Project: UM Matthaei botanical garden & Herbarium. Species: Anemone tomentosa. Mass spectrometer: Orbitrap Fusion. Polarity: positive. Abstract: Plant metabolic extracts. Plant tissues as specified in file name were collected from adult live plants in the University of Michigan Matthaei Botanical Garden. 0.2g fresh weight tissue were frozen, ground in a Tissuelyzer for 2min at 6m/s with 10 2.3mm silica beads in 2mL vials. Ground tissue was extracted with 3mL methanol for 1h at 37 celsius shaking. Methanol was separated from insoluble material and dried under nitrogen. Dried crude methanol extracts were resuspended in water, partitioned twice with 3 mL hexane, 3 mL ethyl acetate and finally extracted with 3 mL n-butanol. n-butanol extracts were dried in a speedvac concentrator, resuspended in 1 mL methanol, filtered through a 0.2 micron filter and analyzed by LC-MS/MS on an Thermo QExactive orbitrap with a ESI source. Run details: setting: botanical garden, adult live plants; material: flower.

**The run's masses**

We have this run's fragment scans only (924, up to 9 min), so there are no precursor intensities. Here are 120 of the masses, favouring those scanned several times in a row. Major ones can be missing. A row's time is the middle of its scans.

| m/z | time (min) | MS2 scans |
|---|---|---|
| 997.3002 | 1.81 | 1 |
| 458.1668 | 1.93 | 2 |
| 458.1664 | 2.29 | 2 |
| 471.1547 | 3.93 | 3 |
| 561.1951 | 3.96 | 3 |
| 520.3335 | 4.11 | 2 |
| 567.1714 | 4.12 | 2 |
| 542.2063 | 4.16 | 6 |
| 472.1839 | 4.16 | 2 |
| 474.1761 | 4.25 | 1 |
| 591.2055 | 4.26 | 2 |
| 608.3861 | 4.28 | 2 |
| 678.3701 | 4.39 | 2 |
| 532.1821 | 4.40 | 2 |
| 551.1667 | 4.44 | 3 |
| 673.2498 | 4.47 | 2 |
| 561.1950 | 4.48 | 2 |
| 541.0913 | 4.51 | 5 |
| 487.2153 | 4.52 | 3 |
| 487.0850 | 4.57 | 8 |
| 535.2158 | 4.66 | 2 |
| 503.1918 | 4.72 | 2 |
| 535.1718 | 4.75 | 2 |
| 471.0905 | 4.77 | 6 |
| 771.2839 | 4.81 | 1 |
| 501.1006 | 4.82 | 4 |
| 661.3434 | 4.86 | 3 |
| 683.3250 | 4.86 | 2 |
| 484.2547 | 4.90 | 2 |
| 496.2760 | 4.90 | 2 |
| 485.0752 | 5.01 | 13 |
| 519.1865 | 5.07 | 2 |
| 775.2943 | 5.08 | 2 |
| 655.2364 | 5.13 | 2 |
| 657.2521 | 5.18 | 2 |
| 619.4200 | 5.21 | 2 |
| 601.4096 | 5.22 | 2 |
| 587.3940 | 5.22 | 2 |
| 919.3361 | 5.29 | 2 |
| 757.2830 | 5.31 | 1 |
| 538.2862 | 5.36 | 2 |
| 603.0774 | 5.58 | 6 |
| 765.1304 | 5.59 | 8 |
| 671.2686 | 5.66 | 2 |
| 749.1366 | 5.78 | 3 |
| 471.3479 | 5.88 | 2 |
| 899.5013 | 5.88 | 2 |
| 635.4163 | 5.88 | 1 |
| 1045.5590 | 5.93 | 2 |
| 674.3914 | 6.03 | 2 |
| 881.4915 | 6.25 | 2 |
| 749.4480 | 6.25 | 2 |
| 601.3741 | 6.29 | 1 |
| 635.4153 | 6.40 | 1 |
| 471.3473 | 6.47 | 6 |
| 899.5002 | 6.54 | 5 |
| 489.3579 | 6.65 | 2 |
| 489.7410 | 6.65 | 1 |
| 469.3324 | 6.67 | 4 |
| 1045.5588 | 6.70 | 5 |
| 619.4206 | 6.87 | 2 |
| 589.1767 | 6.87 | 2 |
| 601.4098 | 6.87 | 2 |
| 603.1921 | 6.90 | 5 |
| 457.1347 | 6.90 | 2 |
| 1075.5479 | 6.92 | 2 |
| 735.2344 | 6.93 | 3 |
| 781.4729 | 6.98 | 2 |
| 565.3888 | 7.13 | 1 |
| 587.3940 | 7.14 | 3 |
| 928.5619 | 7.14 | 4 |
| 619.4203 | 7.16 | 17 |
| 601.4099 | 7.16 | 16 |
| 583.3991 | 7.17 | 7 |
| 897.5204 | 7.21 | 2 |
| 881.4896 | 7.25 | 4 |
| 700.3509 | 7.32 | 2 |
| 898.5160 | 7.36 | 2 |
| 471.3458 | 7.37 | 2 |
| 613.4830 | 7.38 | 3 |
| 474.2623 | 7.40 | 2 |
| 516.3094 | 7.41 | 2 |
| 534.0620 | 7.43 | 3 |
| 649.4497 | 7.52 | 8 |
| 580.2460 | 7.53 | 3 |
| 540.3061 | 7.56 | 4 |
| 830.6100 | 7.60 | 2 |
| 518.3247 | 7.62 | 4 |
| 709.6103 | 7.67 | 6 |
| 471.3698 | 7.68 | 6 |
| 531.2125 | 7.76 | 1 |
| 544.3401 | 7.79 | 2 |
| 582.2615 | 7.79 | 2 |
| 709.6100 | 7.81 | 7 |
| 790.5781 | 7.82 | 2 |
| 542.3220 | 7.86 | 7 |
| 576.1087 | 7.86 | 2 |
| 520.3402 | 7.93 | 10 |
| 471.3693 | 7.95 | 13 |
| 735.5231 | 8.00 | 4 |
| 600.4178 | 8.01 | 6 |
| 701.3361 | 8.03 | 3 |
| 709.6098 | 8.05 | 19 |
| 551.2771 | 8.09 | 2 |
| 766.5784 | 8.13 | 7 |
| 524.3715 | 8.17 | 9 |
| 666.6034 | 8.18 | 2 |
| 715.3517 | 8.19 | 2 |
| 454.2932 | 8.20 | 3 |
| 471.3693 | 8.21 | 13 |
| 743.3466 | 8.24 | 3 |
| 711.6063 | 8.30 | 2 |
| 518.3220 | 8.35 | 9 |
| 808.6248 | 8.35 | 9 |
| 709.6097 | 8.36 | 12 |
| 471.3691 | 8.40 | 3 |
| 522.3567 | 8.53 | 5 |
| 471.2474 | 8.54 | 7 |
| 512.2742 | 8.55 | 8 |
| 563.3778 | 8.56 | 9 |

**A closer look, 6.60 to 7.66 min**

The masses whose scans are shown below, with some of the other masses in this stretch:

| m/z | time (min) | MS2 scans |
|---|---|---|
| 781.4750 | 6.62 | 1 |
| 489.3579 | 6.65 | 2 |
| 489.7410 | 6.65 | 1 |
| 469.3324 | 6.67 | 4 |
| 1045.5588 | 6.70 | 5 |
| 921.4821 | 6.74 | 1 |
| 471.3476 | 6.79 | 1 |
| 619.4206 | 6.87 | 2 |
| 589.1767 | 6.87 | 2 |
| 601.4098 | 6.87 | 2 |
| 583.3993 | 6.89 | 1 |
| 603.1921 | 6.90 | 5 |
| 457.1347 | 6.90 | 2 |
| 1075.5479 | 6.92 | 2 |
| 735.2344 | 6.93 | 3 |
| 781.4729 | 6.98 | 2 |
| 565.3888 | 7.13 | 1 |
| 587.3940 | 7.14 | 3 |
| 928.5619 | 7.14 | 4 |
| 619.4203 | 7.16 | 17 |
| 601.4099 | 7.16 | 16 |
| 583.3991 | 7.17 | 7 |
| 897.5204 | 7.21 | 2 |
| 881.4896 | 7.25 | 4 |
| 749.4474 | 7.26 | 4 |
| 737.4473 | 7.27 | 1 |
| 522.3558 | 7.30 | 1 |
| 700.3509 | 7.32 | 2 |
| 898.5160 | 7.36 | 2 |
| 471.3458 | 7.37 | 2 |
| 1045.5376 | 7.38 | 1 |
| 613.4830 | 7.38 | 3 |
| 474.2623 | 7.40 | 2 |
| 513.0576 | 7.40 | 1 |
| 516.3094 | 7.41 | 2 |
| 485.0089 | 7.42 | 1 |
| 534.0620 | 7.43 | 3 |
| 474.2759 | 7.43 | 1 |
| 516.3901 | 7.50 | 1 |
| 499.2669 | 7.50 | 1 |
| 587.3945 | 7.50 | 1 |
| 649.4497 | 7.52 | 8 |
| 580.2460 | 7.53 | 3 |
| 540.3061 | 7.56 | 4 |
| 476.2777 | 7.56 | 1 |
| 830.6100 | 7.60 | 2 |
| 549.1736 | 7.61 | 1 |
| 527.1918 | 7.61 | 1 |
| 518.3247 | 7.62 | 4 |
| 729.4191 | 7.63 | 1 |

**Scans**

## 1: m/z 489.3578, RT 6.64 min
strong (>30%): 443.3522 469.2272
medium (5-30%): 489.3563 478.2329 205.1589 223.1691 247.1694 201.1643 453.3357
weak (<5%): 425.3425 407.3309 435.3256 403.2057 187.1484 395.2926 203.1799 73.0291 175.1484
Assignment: Ion formula C30H49O5+; adduct and structure open.

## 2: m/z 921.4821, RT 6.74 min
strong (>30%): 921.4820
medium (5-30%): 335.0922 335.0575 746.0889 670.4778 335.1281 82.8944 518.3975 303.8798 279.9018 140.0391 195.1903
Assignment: Tentative composition C46H74NaO17+. A better scan would help confirm this.

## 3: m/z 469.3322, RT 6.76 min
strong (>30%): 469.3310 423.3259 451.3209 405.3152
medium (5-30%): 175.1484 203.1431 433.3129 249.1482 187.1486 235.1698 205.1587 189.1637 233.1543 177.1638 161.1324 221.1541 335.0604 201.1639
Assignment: Ion formula C30H45O4+; adduct and structure open.
Fragment ions: 161.1324 = C12H17+; 175.1484 = C13H19+; 177.1638 = C13H21+; 187.1486 = C14H19+; 189.1637 = C14H21+; 201.1639 = C15H21+; 203.1431 = C14H19O+; 205.1587 = C14H21O+; 221.1541 = C14H21O2+; 233.1543 = C15H21O2+; 235.1698 = C15H23O2+; 433.3129 = C30H41O2+; 469.3310 = C30H45O4+ (precursor)

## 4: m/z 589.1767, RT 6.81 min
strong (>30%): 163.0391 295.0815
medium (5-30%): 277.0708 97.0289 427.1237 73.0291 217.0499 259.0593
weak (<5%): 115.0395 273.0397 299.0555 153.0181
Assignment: Ion formula C25H33O16+; adduct and structure open.
Fragment ions: 73.0291 = C3H5O2+; 97.0289 = C5H5O2+; 115.0395 = C5H7O3+; 163.0391 = C9H7O3+; 217.0499 = C12H9O4+; 277.0708 = C14H13O6+; 295.0815 = C14H15O7+

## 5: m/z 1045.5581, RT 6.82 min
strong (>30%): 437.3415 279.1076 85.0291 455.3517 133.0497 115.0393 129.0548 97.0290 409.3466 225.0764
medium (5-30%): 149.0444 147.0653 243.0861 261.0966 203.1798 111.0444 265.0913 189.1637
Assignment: Ion formula C52H85O21+; adduct and structure open. Likely class: Prenol lipids.
Fragment ions: 85.0291 = C4H5O2+; 97.0290 = C5H5O2+; 111.0444 = C6H7O2+; 115.0393 = C5H7O3+; 129.0548 = C6H9O3+; 133.0497 = C5H9O4+; 147.0653 = C6H11O4+; 149.0444 = C5H9O5+; 189.1637 = C14H21+; 203.1798 = C15H23+; 225.0764 = C11H13O5+; 279.1076 = C11H19O8+

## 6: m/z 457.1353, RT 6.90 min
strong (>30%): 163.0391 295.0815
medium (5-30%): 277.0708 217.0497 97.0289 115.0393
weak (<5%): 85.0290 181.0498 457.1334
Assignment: Ion formula C20H25O12+; adduct and structure open.
Fragment ions: 97.0289 = C5H5O2+; 115.0393 = C5H7O3+; 163.0391 = C9H7O3+; 217.0497 = C12H9O4+; 277.0708 = C14H13O6+; 295.0815 = C14H15O7+; 457.1334 = C20H25O12+ (precursor)

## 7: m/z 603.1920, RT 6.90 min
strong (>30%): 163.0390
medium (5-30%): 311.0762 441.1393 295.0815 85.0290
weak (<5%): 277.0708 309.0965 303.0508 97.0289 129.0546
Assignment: Ion formula C26H35O16+; adduct and structure open.
Fragment ions: 85.0290 = C4H5O2+; 163.0390 = C9H7O3+; 295.0815 = C14H15O7+

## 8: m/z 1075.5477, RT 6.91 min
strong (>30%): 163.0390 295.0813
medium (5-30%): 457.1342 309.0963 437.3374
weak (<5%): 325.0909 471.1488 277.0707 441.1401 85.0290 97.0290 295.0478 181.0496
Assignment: Tentative composition C54H84NaO20+. This ion alone may not settle the call.
Fragment ions: 163.0390 = C9H7O3+; 295.0813 = C14H15O7+; 309.0963 = C13H18NaO7+; 325.0909 = C13H18NaO8+; 457.1342 = C18H26NaO12+; 471.1488 = C19H28NaO12+

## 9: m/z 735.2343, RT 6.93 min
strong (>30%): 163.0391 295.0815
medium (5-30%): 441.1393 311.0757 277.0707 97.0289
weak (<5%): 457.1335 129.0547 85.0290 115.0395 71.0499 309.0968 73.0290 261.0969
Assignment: Tentative composition C31H43O20+.
Fragment ions: 97.0289 = C5H5O2+; 163.0391 = C9H7O3+; 277.0707 = C14H13O6+; 295.0815 = C14H15O7+

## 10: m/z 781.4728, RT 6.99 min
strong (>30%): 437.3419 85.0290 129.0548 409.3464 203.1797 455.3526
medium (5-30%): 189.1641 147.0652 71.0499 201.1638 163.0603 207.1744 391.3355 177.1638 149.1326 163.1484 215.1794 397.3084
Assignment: Ion C42H69O13+, likely [M+H]+ of C42H68O13; structure open.
Fragment ions: 71.0499 = C4H7O+; 85.0290 = C4H5O2+; 129.0548 = C6H9O3+; 147.0652 = C6H11O4+; 149.1326 = C11H17+; 163.0603 = C6H11O5+; 163.1484 = C12H19+; 177.1638 = C13H21+; 189.1641 = C14H21+; 201.1638 = C15H21+; 203.1797 = C15H23+; 207.1744 = C14H23O+; 215.1794 = C16H23+; 437.3419 = C30H45O2+; 455.3526 = C30H47O3+
Possible structures for C42H68O13 [M+H]+ (probability): CC1OC(OC2C(OC3CCC4(C)C(CCC5(C)C4CC=C4C6CC(C)(C)CCC6(C(=O)O)CCC45C)C3(C)CO)OC(CO)C(O)C2O)C(O)C(O)C1O (11%); CC1OC(OC2C(CO)OC(OC3CCC4(C)C(CCC5(C)C4CC=C4C6CC(C)(C)CCC6(C(=O)O)CCC45C)C3(C)CO)C(O)C2O)C(O)C(O)C1O (in silico) (3%); other (86%)

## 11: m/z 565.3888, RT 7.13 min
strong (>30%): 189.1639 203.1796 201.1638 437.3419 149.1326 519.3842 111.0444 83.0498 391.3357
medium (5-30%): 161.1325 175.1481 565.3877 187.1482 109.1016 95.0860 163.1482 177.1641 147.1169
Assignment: Tentative composition C36H53O5+.
Fragment ions: 83.0498 = C5H7O+; 95.0860 = C7H11+; 109.1016 = C8H13+; 111.0444 = C6H7O2+; 147.1169 = C11H15+; 149.1326 = C11H17+; 161.1325 = C12H17+; 163.1482 = C12H19+; 175.1481 = C13H19+; 177.1641 = C13H21+; 187.1482 = C14H19+; 189.1639 = C14H21+; 201.1638 = C15H21+; 203.1796 = C15H23+; 437.3419 = C30H45O2+; 519.3842 = C35H51O3+; 565.3877 = C36H53O5+ (precursor)

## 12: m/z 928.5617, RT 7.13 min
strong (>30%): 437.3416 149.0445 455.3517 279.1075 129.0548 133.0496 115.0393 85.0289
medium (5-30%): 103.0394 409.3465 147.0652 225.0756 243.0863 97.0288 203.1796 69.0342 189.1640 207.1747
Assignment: Ion C48H82NO16+, likely [M+NH4]+ of C48H78O16; structure open.
Fragment ions: 69.0342 = C4H5O+; 85.0289 = C4H5O2+; 97.0288 = C5H5O2+; 103.0394 = C4H7O3+; 115.0393 = C5H7O3+; 129.0548 = C6H9O3+; 133.0496 = C5H9O4+; 147.0652 = C6H11O4+; 149.0445 = C5H9O5+; 189.1640 = C14H21+; 203.1796 = C15H23+; 207.1747 = C14H23O+; 225.0756 = C11H13O5+; 243.0863 = C11H15O6+; 279.1075 = C11H19O8+

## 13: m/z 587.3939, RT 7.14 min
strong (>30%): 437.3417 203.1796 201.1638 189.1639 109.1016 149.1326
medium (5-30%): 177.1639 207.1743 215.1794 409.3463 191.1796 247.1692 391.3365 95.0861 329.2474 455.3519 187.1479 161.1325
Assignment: Ion formula C35H55O7+; adduct and structure open. Likely class: Prenol lipids.
Fragment ions: 95.0861 = C7H11+; 109.1016 = C8H13+; 149.1326 = C11H17+; 161.1325 = C12H17+; 177.1639 = C13H21+; 187.1479 = C14H19+; 189.1639 = C14H21+; 191.1796 = C14H23+; 201.1638 = C15H21+; 203.1796 = C15H23+; 207.1743 = C14H23O+; 215.1794 = C16H23+; 247.1692 = C16H23O2+; 391.3365 = C29H43+

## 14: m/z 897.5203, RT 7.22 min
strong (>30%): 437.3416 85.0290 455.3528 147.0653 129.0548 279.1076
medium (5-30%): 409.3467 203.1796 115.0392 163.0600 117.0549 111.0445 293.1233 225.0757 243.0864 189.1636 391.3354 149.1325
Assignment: Ion formula C47H77O16+; adduct and structure open.
Fragment ions: 85.0290 = C4H5O2+; 111.0445 = C6H7O2+; 115.0392 = C5H7O3+; 117.0549 = C5H9O3+; 129.0548 = C6H9O3+; 147.0653 = C6H11O4+; 149.1325 = C11H17+; 163.0600 = C6H11O5+; 189.1636 = C14H21+; 203.1796 = C15H23+; 225.0757 = C11H13O5+; 243.0864 = C11H15O6+; 279.1076 = C11H19O8+; 293.1233 = C12H21O8+; 455.3528 = C30H47O3+

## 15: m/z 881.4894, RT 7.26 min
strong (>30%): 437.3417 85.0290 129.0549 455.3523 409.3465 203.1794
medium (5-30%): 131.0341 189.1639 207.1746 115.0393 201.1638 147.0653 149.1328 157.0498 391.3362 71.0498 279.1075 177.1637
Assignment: Ion formula C46H73O16+; adduct and structure open.
Fragment ions: 71.0498 = C4H7O+; 85.0290 = C4H5O2+; 115.0393 = C5H7O3+; 129.0549 = C6H9O3+; 131.0341 = C5H7O4+; 147.0653 = C6H11O4+; 149.1328 = C11H17+; 157.0498 = C7H9O4+; 177.1637 = C13H21+; 189.1639 = C14H21+; 201.1638 = C15H21+; 203.1794 = C15H23+; 207.1746 = C14H23O+; 279.1075 = C11H19O8+; 391.3362 = C29H43+; 437.3417 = C30H45O2+; 455.3523 = C30H47O3+

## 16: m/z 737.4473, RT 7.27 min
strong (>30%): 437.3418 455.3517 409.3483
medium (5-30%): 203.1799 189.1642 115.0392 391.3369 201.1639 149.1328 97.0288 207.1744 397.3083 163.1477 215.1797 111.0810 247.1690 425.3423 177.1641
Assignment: [M+H]+ of C40H64O12; a weak lead is CC1(C)CCC2(C(=O)O)CCC3(C)C(=CCC4C5(C)CCC(OC6OCC(O)C(O)C6OC6OCC(O)C(O)C6O)C(C)(CO)C5CCC43C)C2C1 or something close to it.
Fragment ions: 97.0288 = C5H5O2+; 111.0810 = C7H11O+; 115.0392 = C5H7O3+; 149.1328 = C11H17+; 177.1641 = C13H21+; 189.1642 = C14H21+; 201.1639 = C15H21+; 203.1799 = C15H23+; 207.1744 = C14H23O+; 215.1797 = C16H23+; 391.3369 = C29H43+; 409.3483 = C29H45O+; 425.3423 = C29H45O2+; 437.3418 = C30H45O2+
Possible structures for C40H64O12 [M+H]+ (probability): CC1(C)CCC2(C(=O)O)CCC3(C)C(=CCC4C5(C)CCC(OC6OCC(O)C(O)C6OC6OCC(O)C(O)C6O)C(C)(CO)C5CCC43C)C2C1 (11%); other (89%)

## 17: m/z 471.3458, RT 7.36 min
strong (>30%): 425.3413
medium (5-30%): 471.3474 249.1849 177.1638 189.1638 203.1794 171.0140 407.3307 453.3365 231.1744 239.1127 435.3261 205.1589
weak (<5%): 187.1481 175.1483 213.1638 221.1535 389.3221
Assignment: Ion C30H47O4+, likely [M+H]+ of C30H46O4; structure open.

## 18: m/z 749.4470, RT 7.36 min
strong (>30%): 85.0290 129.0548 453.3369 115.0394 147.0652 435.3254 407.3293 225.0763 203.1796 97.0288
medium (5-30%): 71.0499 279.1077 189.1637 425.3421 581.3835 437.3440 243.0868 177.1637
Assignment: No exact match. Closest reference: alpha-Hederin, CC1OC(OC2C(OC3CCC4(C)C(CCC5(C)C4CC=C4C6CC(C)(C)CCC6(C(=O)O)CCC45C)C3(C)CO)OCC(O)C2O)C(O)C(O)C1O ([M+H]+ 751.4627), shifted by -2.0157 (-H2). (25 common, 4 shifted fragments) Ion C41H65O12+, neutral C41H64O12. The scaffold is a hypothesis.
Fragment ions: 71.0499 = C4H7O+; 85.0290 = C4H5O2+; 97.0288 = C5H5O2+; 115.0394 = C5H7O3+; 129.0548 = C6H9O3+; 147.0652 = C6H11O4+; 177.1637 = C13H21+; 189.1637 = C14H21+; 203.1796 = C15H23+; 225.0763 = C11H13O5+; 243.0868 = C11H15O6+; 279.1077 = C11H19O8+; 437.3440 = C30H45O2+; 453.3369 = C30H45O3+

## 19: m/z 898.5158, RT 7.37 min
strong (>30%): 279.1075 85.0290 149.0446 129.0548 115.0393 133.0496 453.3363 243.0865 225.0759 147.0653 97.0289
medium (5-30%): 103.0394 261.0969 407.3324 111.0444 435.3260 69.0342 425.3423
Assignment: Ion C46H76NO16+, likely [M+NH4]+ of C46H72O16; structure open.
Fragment ions: 69.0342 = C4H5O+; 85.0290 = C4H5O2+; 97.0289 = C5H5O2+; 103.0394 = C4H7O3+; 111.0444 = C6H7O2+; 115.0393 = C5H7O3+; 129.0548 = C6H9O3+; 133.0496 = C5H9O4+; 147.0653 = C6H11O4+; 149.0446 = C5H9O5+; 225.0759 = C11H13O5+; 243.0865 = C11H15O6+; 261.0969 = C11H17O7+; 279.1075 = C11H19O8+; 407.3324 = C29H43O+; 425.3423 = C29H45O2+

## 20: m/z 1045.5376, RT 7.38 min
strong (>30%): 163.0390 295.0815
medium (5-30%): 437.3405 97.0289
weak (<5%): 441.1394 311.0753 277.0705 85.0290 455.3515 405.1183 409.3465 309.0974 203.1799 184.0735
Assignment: Ion formula C55H81O19+; adduct and structure open.
Fragment ions: 97.0289 = C5H5O2+; 163.0390 = C9H7O3+; 295.0815 = C14H15O7+; 441.1394 = C20H25O11+

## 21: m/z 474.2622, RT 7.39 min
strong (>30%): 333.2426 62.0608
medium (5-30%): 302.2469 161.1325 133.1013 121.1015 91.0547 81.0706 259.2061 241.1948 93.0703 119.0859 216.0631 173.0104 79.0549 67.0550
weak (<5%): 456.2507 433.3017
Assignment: Lipid: LPE 18:4 (C23H40NO7P, [M+H]+).
Fragment ions: 62.0608 = C2H8NO+; 67.0550 = C5H7+; 79.0549 = C6H7+; 81.0706 = C6H9+; 91.0547 = C7H7+; 93.0703 = C7H9+; 119.0859 = C9H11+; 121.1015 = C9H13+; 133.1013 = C10H13+; 161.1325 = C12H17+; 216.0631 = C5H15NO6P+; 259.2061 = C18H27O+

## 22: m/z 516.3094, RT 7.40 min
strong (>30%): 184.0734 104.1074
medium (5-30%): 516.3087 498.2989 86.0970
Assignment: Fragments are those of a lysophosphatidylcholine. Mass fits LPC 18:4, C26H46NO7P, as [M+H]+.
Fragment ions: 86.0970 = C5H12N+; 104.1074 = C5H14NO+; 184.0734 = C5H15NO4P+; 498.2989 = C26H45NO6P+; 516.3087 = C26H47NO7P+ (precursor)

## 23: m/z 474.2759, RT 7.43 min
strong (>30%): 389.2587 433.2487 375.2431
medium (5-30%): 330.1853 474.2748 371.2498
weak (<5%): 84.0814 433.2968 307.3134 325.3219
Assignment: Tentative composition C29H36N3O3+.

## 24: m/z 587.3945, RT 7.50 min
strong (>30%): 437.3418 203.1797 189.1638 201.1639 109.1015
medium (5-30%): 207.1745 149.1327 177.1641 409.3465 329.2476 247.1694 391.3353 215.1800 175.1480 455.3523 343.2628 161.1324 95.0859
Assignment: Ion formula C35H55O7+; adduct and structure open. Likely class: Prenol lipids.
Fragment ions: 95.0859 = C7H11+; 109.1015 = C8H13+; 149.1327 = C11H17+; 161.1324 = C12H17+; 175.1480 = C13H19+; 177.1641 = C13H21+; 189.1638 = C14H21+; 201.1639 = C15H21+; 203.1797 = C15H23+; 207.1745 = C14H23O+; 215.1800 = C16H23+; 247.1694 = C16H23O2+; 437.3418 = C30H45O2+; 455.3523 = C30H47O3+

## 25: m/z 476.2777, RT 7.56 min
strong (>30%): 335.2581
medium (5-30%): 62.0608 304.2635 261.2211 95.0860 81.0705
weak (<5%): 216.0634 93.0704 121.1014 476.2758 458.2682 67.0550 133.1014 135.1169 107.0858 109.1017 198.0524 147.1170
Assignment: lysophosphatidylethanolamine; LPE 18:3; C23H42NO7P; [M+H]+.
Fragment ions: 62.0608 = C2H8NO+; 81.0705 = C6H9+; 93.0704 = C7H9+; 95.0860 = C7H11+; 216.0634 = C5H15NO6P+; 476.2758 = C23H43NO7P+ (precursor)

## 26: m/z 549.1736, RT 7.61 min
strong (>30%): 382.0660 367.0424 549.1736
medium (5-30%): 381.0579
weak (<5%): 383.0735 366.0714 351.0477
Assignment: Tentative composition C28H30NaO10+. A better scan would help confirm this.

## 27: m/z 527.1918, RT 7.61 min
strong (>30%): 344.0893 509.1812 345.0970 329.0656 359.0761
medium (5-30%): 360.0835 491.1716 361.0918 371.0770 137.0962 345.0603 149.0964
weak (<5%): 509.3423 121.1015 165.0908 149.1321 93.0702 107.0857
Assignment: Tentative composition C28H31O10+.

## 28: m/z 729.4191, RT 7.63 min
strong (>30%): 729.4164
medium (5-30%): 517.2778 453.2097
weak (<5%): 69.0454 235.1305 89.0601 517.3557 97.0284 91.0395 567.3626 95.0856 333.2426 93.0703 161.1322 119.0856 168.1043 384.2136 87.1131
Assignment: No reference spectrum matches. No confident formula. Fragments with one fitting formula: 89.0601 C4H9O2+, 69.0454 C3H5N2+.

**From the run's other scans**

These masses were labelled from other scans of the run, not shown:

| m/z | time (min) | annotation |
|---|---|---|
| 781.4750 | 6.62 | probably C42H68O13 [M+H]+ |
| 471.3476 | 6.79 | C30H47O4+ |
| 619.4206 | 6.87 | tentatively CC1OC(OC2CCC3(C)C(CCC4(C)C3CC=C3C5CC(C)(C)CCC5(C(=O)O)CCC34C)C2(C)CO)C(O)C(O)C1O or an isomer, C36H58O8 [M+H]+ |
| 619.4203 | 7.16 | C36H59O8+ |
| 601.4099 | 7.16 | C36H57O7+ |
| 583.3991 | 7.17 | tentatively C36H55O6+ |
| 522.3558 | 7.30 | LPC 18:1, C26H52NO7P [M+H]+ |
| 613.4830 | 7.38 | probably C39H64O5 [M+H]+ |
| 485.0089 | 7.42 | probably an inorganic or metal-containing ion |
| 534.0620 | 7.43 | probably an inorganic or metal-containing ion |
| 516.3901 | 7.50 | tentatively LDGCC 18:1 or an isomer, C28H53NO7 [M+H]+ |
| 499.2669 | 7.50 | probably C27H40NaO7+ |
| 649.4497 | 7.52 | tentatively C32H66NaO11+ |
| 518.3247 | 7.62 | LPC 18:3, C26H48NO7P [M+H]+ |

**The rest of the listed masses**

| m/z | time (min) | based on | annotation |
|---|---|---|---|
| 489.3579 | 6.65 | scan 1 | probably C30H49O5+ |
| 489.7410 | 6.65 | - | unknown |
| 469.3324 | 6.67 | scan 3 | C30H45O4+ |
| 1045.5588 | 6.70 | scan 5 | C52H85O21+ |
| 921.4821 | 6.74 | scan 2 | tentatively C46H74NaO17+ |
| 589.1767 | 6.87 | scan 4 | C25H33O16+ |
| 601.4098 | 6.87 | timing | probably [M+H-H2O]+ of the molecule that gives 619.4206 (C36H58O8) |
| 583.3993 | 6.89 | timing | probably [M+H-2H2O]+ of the molecule that gives 619.4206 (C36H58O8) |
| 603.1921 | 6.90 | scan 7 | C26H35O16+ |
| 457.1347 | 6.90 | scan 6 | C20H25O12+ |
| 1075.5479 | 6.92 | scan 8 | tentatively C54H84NaO20+ |
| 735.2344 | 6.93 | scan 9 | tentatively C31H43O20+ |
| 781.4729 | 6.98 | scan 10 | probably C42H68O13 [M+H]+ |
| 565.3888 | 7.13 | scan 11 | tentatively C36H53O5+ |
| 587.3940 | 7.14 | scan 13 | C35H55O7+ |
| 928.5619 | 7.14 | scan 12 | probably C48H78O16 [M+NH4]+ |
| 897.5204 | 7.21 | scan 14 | C47H77O16+ |
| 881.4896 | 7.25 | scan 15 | C46H73O16+ |
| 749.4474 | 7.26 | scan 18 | probably C41H64O12 [M+H]+ |
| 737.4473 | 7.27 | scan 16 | tentatively CC1(C)CCC2(C(=O)O)CCC3(C)C(=CCC4C5(C)CCC(OC6OCC(O)C(O)C6OC6OCC(O)C(O)C6O)C(C)(CO)C5CCC43C)C2C1 or an isomer, C40H64O12 [M+H]+ |
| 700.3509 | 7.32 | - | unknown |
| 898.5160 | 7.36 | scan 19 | probably C46H72O16 [M+NH4]+ |
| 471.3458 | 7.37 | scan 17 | probably C30H46O4 [M+H]+ |
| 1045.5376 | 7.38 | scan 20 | C55H81O19+ |
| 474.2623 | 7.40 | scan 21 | LPE 18:4, C23H40NO7P [M+H]+ |
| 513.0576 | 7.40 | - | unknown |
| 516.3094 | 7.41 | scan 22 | LPC 18:4, C26H46NO7P [M+H]+ |
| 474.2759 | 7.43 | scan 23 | tentatively C29H36N3O3+ |
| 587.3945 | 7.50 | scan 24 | C35H55O7+ |
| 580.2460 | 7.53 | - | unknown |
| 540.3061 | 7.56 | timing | probably [M+Na]+ of the molecule that gives 518.3247 (LPC 18:3) |
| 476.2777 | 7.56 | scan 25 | LPE 18:3, C23H42NO7P [M+H]+ |
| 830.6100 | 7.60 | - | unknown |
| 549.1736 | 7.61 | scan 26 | tentatively C28H30NaO10+ |
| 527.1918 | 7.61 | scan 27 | tentatively C28H31O10+ |
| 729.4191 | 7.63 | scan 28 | unknown |

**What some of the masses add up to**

- At 6.87 min, 3 masses probably come from one molecule, tentatively CC1OC(OC2CCC3(C)C(CCC4(C)C3CC=C3C5CC(C)(C)CCC5(C(=O)O)CCC34C)C2(C)CO)C(O)C(O)C1O or an isomer (C36H58O8): 619.4206 [M+H]+, 601.4098 [M+H-H2O]+ and 583.3993 [M+H-2H2O]+.
- At 7.62 min, 2 masses probably come from one molecule, LPC 18:3 (C26H48NO7P): 518.3247 [M+H]+ and 540.3061 [M+Na]+.